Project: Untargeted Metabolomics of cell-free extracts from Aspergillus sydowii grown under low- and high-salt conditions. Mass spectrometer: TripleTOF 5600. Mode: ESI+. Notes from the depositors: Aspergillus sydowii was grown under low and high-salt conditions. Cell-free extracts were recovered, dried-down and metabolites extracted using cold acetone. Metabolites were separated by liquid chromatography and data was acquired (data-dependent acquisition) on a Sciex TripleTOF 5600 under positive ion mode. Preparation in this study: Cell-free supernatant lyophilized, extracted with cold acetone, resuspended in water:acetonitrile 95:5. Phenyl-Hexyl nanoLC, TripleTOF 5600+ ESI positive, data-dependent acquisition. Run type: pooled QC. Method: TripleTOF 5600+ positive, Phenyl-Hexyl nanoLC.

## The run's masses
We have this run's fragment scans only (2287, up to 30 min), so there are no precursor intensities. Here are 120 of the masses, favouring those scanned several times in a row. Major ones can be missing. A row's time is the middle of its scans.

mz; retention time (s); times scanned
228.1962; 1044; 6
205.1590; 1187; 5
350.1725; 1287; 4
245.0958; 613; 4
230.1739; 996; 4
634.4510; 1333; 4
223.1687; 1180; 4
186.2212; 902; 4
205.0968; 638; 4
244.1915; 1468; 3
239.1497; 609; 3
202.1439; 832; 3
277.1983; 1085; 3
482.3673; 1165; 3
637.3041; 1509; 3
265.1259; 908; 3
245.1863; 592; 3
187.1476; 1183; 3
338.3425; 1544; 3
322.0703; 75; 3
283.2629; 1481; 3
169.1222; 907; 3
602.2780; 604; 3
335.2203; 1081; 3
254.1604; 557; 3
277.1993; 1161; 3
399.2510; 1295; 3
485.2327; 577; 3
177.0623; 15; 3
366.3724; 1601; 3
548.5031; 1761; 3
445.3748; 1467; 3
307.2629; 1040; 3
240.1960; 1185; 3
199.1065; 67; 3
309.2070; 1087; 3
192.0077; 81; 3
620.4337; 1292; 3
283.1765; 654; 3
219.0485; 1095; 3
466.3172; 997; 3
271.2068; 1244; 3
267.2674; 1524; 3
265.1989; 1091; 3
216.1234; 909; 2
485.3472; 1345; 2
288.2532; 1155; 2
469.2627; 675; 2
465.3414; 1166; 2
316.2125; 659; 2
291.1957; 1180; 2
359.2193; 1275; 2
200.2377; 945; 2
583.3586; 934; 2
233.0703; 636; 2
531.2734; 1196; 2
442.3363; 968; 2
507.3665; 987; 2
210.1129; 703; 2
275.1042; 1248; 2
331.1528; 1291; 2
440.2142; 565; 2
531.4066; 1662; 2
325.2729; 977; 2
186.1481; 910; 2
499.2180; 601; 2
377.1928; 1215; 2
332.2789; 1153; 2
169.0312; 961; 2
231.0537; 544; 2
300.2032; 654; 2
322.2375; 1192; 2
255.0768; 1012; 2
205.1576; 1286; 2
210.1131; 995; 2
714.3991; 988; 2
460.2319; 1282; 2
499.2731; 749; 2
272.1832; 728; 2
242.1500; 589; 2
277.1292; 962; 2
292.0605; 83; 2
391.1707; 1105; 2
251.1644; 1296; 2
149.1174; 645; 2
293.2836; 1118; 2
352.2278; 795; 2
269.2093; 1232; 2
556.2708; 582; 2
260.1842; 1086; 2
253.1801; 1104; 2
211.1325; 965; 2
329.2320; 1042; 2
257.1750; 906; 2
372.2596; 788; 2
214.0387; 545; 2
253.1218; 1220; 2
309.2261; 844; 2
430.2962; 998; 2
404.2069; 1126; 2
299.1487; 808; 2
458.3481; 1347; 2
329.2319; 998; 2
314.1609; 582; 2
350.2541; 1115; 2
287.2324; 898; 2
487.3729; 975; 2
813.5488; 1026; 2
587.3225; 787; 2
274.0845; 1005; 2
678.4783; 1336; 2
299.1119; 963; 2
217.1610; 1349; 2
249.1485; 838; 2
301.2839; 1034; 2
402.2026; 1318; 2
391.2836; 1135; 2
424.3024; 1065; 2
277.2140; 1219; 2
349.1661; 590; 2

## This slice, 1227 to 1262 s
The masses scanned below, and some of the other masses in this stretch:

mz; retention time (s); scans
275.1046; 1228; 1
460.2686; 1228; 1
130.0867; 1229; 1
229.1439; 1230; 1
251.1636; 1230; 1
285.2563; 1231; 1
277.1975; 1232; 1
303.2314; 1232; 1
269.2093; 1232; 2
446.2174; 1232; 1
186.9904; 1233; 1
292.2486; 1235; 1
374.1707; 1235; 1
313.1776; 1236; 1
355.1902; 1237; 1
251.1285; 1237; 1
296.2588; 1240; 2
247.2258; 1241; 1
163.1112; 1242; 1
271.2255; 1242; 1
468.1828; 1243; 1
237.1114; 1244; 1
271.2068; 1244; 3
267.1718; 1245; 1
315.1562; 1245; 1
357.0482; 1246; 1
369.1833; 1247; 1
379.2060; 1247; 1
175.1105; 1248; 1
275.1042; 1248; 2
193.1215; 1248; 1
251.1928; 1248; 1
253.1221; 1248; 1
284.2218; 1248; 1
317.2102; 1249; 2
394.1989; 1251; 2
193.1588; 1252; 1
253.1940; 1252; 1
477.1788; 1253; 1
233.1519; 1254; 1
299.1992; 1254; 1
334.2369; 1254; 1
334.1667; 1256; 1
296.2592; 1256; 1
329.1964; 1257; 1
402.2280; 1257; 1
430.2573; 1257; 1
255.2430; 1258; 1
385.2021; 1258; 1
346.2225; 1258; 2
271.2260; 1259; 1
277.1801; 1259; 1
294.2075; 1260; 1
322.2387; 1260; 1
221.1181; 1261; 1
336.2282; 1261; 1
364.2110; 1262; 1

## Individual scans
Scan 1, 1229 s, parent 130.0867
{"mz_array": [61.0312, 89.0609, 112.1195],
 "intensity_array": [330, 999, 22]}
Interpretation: Composition C6H12NO2+; not identified further. Confidence 1.00.
Assigned peaks: 89.0609 C4H9O2+ loss of C2H3N

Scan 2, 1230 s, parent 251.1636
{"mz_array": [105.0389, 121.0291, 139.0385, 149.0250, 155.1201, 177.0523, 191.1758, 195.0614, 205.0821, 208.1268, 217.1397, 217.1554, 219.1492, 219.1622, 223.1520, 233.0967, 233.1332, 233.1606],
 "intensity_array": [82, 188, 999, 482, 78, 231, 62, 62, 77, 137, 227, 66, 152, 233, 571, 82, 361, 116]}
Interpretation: Composition C15H23O3+; not identified further. This scan alone may not settle the call.

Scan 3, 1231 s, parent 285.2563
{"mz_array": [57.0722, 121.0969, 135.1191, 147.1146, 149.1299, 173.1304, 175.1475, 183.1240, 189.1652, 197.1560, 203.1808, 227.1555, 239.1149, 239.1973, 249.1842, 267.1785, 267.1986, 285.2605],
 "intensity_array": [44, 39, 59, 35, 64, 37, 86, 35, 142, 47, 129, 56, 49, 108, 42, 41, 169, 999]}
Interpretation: No annotation.

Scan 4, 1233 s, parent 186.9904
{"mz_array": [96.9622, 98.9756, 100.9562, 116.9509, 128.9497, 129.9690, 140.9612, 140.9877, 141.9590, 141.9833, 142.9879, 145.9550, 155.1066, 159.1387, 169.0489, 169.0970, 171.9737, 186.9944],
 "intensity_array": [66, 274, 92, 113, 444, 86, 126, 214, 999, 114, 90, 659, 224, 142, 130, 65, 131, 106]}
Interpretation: Likely inorganic or metal-containing ion. Confidence 0.80.

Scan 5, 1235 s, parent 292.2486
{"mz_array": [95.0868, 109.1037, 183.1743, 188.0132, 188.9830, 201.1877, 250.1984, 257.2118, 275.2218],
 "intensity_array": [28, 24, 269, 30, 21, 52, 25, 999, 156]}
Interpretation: Likely the lipid MG 12:0 (C15H30O4, [M+NH4]+). Confidence 0.79.
Assigned peaks: 275.2218 C15H31O4+ loss of NH3; 257.2118 C15H29O3+ loss of H2O + NH3; 183.1743 C12H23O+

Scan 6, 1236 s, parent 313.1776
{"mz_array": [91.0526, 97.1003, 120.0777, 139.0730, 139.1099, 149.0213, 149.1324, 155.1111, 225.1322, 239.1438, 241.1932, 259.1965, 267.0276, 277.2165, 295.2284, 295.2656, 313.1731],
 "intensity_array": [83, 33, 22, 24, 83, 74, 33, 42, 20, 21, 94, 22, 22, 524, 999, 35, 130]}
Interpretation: Appears at about the same time as scan 5, and the two masses fit one molecule, C15H30O4, as [M+NH4]+ there and [M+K]+ here. So this ion is probably C15H30KO4+.

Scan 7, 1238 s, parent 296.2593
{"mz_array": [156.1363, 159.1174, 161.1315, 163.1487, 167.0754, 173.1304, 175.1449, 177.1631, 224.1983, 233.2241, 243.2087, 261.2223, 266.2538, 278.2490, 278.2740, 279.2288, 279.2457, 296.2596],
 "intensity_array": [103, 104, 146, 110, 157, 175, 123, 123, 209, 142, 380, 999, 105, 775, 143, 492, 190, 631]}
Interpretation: Composition C18H34NO2+; not identified further. Confidence 0.95.
Assigned peaks: 296.2596 C18H34NO2+ precursor; 278.2490 C18H32NO+ loss of H2O; 261.2223 C18H29O+ loss of H2O + NH3; 177.1631 C13H21+; 163.1487 C12H19+; 161.1315 C12H17+; 159.1174 C12H15+

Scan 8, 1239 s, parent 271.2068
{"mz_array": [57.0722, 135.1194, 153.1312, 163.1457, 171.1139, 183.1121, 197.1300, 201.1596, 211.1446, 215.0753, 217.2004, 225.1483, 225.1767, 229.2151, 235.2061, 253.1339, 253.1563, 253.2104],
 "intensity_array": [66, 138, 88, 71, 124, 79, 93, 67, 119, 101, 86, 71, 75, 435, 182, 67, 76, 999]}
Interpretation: Best ion formula, uncertain: C19H27O+. This scan alone may not settle the call.

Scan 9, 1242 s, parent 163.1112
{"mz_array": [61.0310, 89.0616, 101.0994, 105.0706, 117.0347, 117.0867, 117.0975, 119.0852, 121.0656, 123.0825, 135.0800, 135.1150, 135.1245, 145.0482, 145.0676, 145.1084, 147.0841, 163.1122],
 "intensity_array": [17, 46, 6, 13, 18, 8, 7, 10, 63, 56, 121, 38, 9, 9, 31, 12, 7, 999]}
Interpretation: Composition C11H15O+; not identified further. This scan alone may not settle the call. Confidence 0.96.
Assigned peaks: 163.1122 C11H15O+ precursor; 135.0800 C9H11O+ loss of C2H4; 123.0825 C8H11O+ loss of C3H4; 121.0656 C8H9O+ loss of C3H6; 119.0852 C9H11+ loss of C2H4O; 105.0706 C8H9+ loss of C3H6O

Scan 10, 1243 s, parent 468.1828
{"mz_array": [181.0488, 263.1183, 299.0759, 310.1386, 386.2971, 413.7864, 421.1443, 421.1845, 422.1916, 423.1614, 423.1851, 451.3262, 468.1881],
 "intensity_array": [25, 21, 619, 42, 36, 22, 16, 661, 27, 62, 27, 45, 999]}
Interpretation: Ranked ion formulas (unconfirmed): C20H31NNaO10+, score 0.18.

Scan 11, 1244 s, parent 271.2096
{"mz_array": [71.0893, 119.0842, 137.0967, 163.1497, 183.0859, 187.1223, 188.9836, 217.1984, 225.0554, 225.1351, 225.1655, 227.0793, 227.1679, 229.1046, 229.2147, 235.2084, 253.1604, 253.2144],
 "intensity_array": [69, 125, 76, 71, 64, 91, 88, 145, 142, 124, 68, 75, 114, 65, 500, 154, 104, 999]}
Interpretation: By mass alone: 163.1497 C12H19+.

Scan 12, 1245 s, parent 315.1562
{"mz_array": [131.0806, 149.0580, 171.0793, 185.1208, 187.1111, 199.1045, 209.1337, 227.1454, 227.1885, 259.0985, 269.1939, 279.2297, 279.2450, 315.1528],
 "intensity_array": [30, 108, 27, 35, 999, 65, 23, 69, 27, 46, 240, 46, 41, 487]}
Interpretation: Likely formula C17H24O4 ([M+Na]+, ion C17H24NaO4+). Another ion of the same compound would help confirm this. Confidence 0.74.
Assigned peaks: 227.1454 C16H19O+; 149.0580 C7H10NaO2+

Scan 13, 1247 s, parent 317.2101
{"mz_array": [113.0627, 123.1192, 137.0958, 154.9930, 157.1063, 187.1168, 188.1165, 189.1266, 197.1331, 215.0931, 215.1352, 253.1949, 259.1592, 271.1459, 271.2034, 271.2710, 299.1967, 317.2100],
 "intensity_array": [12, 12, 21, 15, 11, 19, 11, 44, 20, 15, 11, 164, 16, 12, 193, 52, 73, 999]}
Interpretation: Likely formula C20H28O3 ([M+H]+, ion C20H29O3+).

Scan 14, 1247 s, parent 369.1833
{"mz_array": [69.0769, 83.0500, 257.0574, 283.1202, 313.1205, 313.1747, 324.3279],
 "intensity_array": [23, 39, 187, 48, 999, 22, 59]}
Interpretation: Best ion formula, uncertain: C21H25N2O4+. Confidence 0.73.
Assigned peaks: 313.1205 C17H17N2O4+ loss of C4H8; 257.0574 C13H9N2O4+

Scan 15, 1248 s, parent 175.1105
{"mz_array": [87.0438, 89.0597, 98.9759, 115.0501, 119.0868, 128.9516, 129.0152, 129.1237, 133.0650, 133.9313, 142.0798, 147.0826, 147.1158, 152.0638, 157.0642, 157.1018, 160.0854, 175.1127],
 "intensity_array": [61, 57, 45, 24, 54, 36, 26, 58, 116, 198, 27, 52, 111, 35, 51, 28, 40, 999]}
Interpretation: Best ion formula, uncertain: C12H15O+. Another ion of the same compound would help confirm this.

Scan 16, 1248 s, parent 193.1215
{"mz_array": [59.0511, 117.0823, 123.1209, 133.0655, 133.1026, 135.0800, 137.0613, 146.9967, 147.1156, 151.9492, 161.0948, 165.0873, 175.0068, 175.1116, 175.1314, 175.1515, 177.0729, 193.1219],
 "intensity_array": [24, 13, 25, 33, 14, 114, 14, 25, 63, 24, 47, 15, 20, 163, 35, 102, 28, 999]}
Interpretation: Composition C12H17O2+; not identified further.

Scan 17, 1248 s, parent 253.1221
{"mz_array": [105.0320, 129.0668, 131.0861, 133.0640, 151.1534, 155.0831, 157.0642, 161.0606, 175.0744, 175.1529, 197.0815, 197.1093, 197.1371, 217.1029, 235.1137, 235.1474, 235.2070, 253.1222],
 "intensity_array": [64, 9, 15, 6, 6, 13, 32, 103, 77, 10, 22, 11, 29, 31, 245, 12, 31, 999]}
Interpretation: Likely formula C17H16O2 ([M+H]+, ion C17H17O2+). Confidence 0.89.
Assigned peaks: 253.1222 C17H17O2+ precursor; 235.1137 C17H15O+ loss of H2O; 217.1029 C17H13+ loss of 2 H2O; 175.0744 C11H11O2+ loss of C6H6; 161.0606 C10H9O2+ loss of C7H8; 157.0642 C11H9O+ loss of C6H8O; 131.0861 C10H11+

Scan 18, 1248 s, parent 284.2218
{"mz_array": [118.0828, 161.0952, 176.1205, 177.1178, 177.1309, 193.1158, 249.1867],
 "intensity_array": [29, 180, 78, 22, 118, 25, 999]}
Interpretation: Likely formula C16H26O3 ([M+NH4]+, ion C16H30NO3+). Confidence 0.82.
Assigned peaks: 249.1867 C16H25O2+ loss of H2O + NH3

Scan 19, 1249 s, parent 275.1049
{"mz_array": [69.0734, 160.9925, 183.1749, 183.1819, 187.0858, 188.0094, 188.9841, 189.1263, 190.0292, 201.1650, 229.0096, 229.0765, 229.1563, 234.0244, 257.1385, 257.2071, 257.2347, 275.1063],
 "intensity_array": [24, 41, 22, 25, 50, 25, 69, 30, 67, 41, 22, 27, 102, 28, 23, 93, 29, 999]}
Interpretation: Comes out with scan 17, and together they fit one molecule, C17H16O2, as [M+H]+ there and [M+Na]+ here. The ion is then C17H16NaO2+.

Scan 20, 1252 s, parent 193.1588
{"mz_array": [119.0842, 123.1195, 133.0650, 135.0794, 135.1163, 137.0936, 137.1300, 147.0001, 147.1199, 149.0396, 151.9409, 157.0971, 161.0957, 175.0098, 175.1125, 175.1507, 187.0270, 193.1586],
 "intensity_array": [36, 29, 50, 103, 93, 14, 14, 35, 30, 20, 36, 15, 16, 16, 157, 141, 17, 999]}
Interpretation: Best ion formula, uncertain: C13H21O+.

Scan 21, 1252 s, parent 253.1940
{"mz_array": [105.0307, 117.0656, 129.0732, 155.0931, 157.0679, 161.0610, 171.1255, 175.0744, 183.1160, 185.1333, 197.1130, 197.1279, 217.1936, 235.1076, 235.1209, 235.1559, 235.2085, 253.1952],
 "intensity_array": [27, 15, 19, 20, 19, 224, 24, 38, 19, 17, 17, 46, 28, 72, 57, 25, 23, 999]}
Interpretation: Best ion formula, uncertain: C19H25+. Another ion of the same compound would help confirm this.

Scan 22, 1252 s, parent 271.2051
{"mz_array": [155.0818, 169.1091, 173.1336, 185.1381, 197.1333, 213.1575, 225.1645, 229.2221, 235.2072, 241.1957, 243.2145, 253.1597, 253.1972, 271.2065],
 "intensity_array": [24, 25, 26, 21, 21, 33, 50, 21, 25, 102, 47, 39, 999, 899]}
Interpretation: Composition C19H27O+; not identified further. Confidence 0.98.
Assigned peaks: 271.2065 C19H27O+ precursor; 253.1972 C19H25+ loss of H2O; 241.1957 C18H25+ loss of CH2O; 225.1645 C17H21+ loss of C2H6O

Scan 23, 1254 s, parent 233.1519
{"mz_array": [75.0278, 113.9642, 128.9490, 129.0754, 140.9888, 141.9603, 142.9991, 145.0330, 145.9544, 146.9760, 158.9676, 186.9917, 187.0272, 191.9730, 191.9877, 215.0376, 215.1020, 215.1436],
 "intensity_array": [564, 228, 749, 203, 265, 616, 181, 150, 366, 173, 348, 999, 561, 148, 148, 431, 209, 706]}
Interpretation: Losses from the precursor: H2O to 215.1436.

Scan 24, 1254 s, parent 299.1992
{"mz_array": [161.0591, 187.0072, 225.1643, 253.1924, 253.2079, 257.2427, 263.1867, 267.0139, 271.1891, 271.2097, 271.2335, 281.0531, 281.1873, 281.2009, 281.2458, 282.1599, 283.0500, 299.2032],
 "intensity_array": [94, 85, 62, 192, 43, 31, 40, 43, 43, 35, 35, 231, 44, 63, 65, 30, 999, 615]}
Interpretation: Best ion formula, uncertain: C20H27O2+. Another ion of the same compound would help confirm this. Much of the strong signal is not assigned to this ion.

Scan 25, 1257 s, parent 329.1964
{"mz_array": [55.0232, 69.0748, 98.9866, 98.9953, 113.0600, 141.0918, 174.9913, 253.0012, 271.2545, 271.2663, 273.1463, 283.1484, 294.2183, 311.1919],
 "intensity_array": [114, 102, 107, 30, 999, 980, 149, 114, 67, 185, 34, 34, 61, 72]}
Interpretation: Composition C17H29O6+; not identified further. Another ion of the same compound would help confirm this. Confidence 0.95.
Assigned peaks: 141.0918 C8H13O2+; 113.0600 C6H9O2+

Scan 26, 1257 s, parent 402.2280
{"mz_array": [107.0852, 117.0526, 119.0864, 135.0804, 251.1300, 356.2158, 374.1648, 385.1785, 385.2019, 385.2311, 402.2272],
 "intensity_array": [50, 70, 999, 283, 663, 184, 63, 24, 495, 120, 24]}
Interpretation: Likely formula C23H28O5 ([M+NH4]+, ion C23H32NO5+). Confidence 0.87.
Assigned peaks: 402.2272 C23H32NO5+ precursor; 385.2019 C23H29O5+ loss of NH3; 251.1300 C14H19O4+; 135.0804 C9H11O+; 119.0864 C9H11+; 107.0852 C8H11+

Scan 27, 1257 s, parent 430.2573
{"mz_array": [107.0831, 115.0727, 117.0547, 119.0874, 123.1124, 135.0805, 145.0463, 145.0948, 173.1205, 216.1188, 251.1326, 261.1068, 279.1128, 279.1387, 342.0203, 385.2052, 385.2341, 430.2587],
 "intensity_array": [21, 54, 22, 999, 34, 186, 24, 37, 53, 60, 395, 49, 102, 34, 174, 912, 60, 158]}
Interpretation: Composition C18H41NO8P+; not identified further. Another ion of the same compound would help confirm this.

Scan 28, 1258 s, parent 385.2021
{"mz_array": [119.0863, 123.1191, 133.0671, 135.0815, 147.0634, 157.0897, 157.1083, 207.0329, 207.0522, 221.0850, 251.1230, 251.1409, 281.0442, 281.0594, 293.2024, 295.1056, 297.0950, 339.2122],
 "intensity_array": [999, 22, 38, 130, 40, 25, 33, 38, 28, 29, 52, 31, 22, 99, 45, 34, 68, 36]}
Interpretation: Appears at about the same time as scan 26, and the two masses fit one molecule, C23H28O5, as [M+NH4]+ there and [M+H]+ here. So this ion is probably C23H29O5+.
Assigned peaks: 135.0815 C9H11O+; 119.0863 C9H11+

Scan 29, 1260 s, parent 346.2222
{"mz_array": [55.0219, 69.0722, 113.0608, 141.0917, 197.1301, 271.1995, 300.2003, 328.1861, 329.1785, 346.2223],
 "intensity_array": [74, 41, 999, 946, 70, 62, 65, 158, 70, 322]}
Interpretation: Likely formula C17H28O6 ([M+NH4]+, ion C17H32NO6+). Confidence 0.96.
Assigned peaks: 346.2223 C17H32NO6+ precursor; 141.0917 C8H13O2+; 113.0608 C6H9O2+

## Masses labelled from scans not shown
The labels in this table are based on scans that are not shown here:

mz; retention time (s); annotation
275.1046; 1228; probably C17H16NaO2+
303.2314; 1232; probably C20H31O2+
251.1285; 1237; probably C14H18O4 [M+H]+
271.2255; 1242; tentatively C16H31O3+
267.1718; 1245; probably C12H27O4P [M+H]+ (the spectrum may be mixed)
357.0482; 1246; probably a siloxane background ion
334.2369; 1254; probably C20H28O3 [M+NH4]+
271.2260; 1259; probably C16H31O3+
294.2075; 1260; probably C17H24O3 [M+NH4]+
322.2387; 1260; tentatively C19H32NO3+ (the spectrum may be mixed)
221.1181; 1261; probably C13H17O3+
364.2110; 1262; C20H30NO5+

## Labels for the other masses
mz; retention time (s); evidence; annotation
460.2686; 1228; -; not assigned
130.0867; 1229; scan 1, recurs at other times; C6H12NO2+ (perhaps background, or a peak's tail)
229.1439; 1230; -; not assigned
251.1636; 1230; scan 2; probably C15H23O3+
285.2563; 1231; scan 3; not assigned
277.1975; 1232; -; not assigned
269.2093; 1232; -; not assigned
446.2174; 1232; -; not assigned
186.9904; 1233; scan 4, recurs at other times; probably an inorganic or metal-containing ion (perhaps background, or a peak's tail)
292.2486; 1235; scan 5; likely MG 12:0, C15H30O4 [M+NH4]+
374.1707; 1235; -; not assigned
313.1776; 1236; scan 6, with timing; probably [M+K]+ of the molecule that gives 292.2486 (likely MG 12:0)
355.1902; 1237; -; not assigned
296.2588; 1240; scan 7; C18H34NO2+
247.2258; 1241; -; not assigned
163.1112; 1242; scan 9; probably C11H15O+
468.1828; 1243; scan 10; not assigned
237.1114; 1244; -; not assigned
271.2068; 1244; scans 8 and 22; tentatively C19H27O+
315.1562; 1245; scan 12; probably C17H24O4 [M+Na]+
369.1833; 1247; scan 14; tentatively C21H25N2O4+
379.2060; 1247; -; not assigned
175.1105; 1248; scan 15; tentatively C12H15O+
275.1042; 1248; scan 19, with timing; probably [M+Na]+ of the molecule that gives 253.1221 (C17H16O2)
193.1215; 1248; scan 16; probably C12H17O2+
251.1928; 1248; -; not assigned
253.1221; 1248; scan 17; probably C17H16O2 [M+H]+
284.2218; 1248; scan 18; probably C16H26O3 [M+NH4]+
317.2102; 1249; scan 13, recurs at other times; probably C20H28O3 [M+H]+ (perhaps background, or a peak's tail)
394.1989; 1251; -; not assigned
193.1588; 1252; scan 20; tentatively C13H21O+
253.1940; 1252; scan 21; tentatively C19H25+
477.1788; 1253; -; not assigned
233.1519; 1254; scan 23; not assigned
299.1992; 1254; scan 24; tentatively C20H27O2+ (the spectrum may be mixed)
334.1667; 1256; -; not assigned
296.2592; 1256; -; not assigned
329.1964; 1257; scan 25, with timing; probably [M+H]+ of the molecule that gives 346.2225 (C17H28O6)
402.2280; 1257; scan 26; probably C23H28O5 [M+NH4]+
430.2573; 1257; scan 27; probably C18H41NO8P+
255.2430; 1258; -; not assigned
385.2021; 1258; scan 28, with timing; probably [M+H]+ of the molecule that gives 402.2280 (C23H28O5)
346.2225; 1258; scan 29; probably C17H28O6 [M+NH4]+
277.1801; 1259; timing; probably [M+H]+ of the molecule that gives 294.2075 (C17H24O3)
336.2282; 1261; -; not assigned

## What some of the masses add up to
- At 1235 s, 2 masses probably come from one molecule, likely MG 12:0 (C15H30O4): 292.2486 [M+NH4]+ and 313.1776 [M+K]+.
- At 1248 s, 2 masses probably come from one molecule, C17H16O2: 253.1221 [M+H]+ and 275.1042 [M+Na]+.
- At 1257 s, 2 masses probably come from one molecule, C23H28O5: 402.2280 [M+NH4]+ and 385.2021 [M+H]+.
- At 1258 s, 2 masses probably come from one molecule, C17H28O6: 346.2225 [M+NH4]+ and 329.1964 [M+H]+.
- At 1260 s, 2 masses probably come from one molecule, C17H24O3: 294.2075 [M+NH4]+ and 277.1801 [M+H]+.